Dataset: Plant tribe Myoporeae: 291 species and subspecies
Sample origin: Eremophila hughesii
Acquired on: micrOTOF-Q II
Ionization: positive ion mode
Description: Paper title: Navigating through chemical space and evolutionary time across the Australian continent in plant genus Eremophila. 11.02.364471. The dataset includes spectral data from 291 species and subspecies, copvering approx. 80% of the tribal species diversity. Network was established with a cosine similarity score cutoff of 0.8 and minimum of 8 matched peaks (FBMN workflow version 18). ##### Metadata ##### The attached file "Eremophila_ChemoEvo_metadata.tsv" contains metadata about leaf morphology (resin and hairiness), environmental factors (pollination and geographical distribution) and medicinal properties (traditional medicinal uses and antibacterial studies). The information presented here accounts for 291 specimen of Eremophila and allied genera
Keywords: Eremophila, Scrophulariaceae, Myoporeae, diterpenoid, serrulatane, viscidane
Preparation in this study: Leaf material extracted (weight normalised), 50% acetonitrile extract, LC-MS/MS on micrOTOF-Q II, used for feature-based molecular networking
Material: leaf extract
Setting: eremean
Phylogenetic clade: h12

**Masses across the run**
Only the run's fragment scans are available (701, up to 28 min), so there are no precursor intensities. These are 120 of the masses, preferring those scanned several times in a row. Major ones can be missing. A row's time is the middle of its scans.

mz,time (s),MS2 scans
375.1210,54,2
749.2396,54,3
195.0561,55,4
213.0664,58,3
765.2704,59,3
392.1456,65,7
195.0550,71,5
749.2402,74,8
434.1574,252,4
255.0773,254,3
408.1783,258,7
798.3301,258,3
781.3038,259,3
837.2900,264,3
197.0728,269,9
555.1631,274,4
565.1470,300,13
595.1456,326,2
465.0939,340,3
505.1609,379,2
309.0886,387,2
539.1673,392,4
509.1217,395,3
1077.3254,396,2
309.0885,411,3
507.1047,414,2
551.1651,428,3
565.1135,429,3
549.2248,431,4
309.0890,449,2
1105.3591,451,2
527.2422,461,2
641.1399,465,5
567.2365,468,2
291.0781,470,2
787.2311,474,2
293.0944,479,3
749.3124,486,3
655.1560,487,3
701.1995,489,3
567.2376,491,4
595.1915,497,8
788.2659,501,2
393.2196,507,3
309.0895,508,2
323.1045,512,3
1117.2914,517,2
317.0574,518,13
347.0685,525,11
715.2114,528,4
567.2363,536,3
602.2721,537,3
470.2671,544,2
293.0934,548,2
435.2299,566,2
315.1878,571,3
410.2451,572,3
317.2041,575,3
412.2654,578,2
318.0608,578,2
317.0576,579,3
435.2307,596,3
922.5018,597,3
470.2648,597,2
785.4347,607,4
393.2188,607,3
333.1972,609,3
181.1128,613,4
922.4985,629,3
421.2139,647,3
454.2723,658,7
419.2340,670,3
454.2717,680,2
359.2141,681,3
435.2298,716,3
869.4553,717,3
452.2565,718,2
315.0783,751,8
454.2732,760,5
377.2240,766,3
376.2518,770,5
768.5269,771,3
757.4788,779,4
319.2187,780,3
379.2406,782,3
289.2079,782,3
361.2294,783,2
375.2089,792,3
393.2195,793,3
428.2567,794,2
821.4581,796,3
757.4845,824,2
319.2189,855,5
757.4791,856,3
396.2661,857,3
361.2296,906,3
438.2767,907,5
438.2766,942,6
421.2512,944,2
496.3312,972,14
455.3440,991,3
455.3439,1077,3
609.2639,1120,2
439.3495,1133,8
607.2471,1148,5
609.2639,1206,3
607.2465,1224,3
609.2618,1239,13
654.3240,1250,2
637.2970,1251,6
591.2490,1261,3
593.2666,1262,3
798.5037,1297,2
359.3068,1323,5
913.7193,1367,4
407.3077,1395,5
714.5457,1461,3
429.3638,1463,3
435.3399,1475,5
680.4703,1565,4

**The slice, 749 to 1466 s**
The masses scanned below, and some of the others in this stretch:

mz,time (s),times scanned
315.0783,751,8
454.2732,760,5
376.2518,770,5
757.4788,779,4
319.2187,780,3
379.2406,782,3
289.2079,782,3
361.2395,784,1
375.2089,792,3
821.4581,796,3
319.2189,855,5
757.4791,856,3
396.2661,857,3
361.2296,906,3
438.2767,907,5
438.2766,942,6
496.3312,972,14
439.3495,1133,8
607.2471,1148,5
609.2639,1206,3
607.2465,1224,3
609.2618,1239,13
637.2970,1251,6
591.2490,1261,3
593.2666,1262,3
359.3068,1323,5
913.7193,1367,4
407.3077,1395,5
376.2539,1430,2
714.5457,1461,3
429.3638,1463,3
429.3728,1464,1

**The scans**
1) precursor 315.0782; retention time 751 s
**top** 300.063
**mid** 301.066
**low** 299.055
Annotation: Reads as metal adduct ion. Confidence 0.62.

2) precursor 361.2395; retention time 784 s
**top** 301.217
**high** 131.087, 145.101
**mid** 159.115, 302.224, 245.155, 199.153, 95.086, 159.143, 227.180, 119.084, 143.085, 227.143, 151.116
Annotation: Likely formula C22H32O4 ([M+H]+, ion C22H33O4+). Confidence 0.76.
Peaks:
95.086: C7H11+
119.084: C9H11+
143.085: C11H11+
145.101: C11H13+
227.143: C16H19O+
227.180: C17H23+
245.155: C16H21O2+
301.217: C20H29O2+ (loss of C2H4O2)

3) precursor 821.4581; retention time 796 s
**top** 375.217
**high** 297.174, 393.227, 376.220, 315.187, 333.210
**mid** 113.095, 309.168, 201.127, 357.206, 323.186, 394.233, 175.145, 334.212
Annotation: Tentative composition C44H69O14+. A better scan would help confirm this. Confidence 0.81.
Peaks:
113.095: C7H13O+
201.127: C14H17O+
309.168: C17H25O5+
323.186: C18H27O5+
357.206: C22H29O4+
375.217: C22H31O5+
393.227: C22H33O6+

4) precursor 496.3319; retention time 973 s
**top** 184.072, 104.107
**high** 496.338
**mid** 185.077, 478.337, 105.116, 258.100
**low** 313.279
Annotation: Ion formula C24H51NO7P+; adduct and structure open. Confidence 0.99. Class: Glycerophospholipids.
Peaks:
104.107: C5H14NO+
184.072: C5H15NO4P+
496.338: precursor

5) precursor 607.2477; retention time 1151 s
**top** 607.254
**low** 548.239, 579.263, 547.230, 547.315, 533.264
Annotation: Tentative composition C32H40NaO10+. A better scan would help confirm this.

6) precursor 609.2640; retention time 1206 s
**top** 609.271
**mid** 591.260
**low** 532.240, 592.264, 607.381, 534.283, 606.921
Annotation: Tentative composition C32H42NaO10+. A better scan would help confirm this. Confidence 0.80.
Peaks:
591.260: C32H40NaO9+ (loss of H2O)
609.271: precursor

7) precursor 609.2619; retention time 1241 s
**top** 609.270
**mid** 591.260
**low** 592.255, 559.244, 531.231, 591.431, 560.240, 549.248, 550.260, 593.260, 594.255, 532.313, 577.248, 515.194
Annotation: Tentative composition C32H42NaO10+. A better scan would help confirm this. Confidence 0.72.
Peaks:
531.231: C30H36NaO7+ (loss of C2H6O3)
591.260: C32H40NaO9+ (loss of H2O)
609.270: precursor

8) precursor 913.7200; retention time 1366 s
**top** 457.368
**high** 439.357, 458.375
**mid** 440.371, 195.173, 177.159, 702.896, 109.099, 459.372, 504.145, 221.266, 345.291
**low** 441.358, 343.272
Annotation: Ion formula C60H97O6+; adduct and structure open. Confidence 0.95. Class: Prenol lipids.
Peaks:
195.173: C13H23O+
439.357: C30H47O2+
441.358: C26H49O5+
457.368: C30H49O3+

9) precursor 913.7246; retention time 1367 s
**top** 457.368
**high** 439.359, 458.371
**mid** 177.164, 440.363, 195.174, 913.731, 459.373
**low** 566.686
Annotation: Ion formula C60H97O6+; adduct and structure open. Confidence 0.95. Class: Prenol lipids.
Peaks:
177.164: C13H21+
195.174: C13H23O+
439.359: C30H47O2+
457.368: C30H49O3+
913.731: precursor

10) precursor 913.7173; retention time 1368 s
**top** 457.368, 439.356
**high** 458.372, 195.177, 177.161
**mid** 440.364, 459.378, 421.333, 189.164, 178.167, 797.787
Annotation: Ion formula C60H97O6+; adduct and structure open. Confidence 0.95. Class: Prenol lipids.
Structure candidates for C30H48O3 [2M+H]+, most likely first:
0.13 CC12CCC3C(C)(C)C(O)CCC3(C)C1CCC1C(=CC(=O)C3C(C)(C)C(O)CCC13C)C2
0.04 CC1CCC2(C)CCC3(C)C(=CC(=O)C4C5(C)CCC(O)C(C)(CO)C5CCC43C)C2C1C
0.83 something else
Peaks:
189.164: C14H21+
421.333: C26H45O4+
439.356: C30H47O2+
457.368: C30H49O3+

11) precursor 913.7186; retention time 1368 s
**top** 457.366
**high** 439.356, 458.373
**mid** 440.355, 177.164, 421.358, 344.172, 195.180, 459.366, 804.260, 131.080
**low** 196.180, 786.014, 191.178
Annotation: Ion formula C60H97O6+; adduct and structure open. Confidence 0.95. Class: Prenol lipids.
Peaks:
177.164: C13H21+
191.178: C14H23+
439.356: C30H47O2+
457.366: C30H49O3+

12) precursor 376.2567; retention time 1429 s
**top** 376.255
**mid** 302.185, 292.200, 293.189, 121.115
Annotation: Tentatively CC(C)(C)C(=O)Nc1cc(NC(=O)C(C)(C)C)cc(NC(=O)C(C)(C)C)c1 (C21H33N3O3, [M+H]+). A better scan would help confirm this. Confidence 0.60.
Structure candidates for C21H33N3O3 [M+H]+, most likely first:
0.60 CC(C)(C)C(=O)Nc1cc(NC(=O)C(C)(C)C)cc(NC(=O)C(C)(C)C)c1
0.40 something else
Peaks:
292.200: C16H26N3O2+ (loss of C5H8O)
302.185: C17H24N3O2+ (loss of C4H10O)
376.255: precursor

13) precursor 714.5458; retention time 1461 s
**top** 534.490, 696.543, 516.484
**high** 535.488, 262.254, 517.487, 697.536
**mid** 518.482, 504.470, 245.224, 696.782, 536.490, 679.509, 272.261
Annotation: Tentative composition C40H76NO9+. A better scan would help confirm this. Confidence 0.62.
Peaks:
245.224: C18H29+
262.254: C18H32N+
272.261: C16H34NO2+
517.487: C31H65O5+
518.482: C30H64NO5+
534.490: C34H64NO3+
535.488: C38H63O+
679.509: C40H71O8+ (loss of H2O + NH3)
696.543: C40H74NO8+ (loss of H2O)

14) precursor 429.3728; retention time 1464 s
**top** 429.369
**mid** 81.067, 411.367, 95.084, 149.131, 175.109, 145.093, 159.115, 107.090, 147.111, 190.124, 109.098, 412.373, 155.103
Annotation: Ion formula C29H49O2+; adduct and structure open.

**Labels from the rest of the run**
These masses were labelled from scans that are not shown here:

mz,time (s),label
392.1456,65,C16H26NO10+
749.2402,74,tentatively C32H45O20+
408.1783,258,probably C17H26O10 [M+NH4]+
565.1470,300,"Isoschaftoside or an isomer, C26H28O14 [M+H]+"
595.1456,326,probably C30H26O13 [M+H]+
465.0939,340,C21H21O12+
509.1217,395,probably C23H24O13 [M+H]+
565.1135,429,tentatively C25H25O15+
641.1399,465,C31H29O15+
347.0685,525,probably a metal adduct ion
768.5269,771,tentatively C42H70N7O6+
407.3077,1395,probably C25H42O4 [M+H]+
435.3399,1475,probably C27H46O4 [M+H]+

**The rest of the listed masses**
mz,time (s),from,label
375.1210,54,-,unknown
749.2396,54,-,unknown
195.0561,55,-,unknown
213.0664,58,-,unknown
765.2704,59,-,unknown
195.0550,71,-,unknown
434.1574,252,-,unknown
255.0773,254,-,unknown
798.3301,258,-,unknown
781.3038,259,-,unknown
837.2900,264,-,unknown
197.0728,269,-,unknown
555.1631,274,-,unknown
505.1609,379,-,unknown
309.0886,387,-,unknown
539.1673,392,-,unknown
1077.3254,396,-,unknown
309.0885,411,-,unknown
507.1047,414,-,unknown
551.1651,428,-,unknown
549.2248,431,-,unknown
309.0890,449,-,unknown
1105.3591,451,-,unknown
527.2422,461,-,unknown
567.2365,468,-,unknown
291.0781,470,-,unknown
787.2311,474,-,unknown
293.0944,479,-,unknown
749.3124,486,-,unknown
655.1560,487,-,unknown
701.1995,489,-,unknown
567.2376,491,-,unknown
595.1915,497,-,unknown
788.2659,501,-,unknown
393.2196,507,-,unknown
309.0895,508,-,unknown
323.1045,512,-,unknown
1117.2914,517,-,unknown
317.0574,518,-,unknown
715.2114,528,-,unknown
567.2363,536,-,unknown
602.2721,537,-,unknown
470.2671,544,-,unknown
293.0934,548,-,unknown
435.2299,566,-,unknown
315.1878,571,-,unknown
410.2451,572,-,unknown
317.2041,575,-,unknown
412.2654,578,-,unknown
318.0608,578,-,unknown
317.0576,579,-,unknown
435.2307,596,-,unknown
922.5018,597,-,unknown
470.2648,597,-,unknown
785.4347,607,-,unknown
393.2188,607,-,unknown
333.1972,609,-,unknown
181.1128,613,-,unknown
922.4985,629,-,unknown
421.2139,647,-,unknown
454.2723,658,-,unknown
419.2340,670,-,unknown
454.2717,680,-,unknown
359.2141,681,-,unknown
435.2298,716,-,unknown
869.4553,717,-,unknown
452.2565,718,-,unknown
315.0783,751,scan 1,probably a metal adduct ion
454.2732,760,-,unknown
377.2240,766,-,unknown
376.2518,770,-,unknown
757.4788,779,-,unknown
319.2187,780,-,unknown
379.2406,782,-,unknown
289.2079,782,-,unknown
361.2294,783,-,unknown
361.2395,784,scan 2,probably C22H32O4 [M+H]+
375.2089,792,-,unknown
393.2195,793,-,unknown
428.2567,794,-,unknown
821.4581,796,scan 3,tentatively C44H69O14+
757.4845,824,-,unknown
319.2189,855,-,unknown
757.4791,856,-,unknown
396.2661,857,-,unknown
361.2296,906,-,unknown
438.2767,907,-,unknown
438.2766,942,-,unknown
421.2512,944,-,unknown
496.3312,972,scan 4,C24H51NO7P+
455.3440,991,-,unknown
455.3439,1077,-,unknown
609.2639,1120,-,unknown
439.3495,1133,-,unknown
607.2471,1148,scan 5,tentatively C32H40NaO10+
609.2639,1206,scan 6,tentatively C32H42NaO10+
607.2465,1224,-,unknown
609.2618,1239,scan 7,tentatively C32H42NaO10+
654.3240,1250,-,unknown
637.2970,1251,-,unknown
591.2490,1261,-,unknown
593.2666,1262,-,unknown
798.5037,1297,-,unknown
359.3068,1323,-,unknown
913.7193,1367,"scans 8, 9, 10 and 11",C60H97O6+
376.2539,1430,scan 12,"tentatively CC(C)(C)C(=O)Nc1cc(NC(=O)C(C)(C)C)cc(NC(=O)C(C)(C)C)c1, C21H33N3O3 [M+H]+, usually a lab contaminant"
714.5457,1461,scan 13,tentatively C40H76NO9+
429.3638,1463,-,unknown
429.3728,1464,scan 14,probably C29H49O2+
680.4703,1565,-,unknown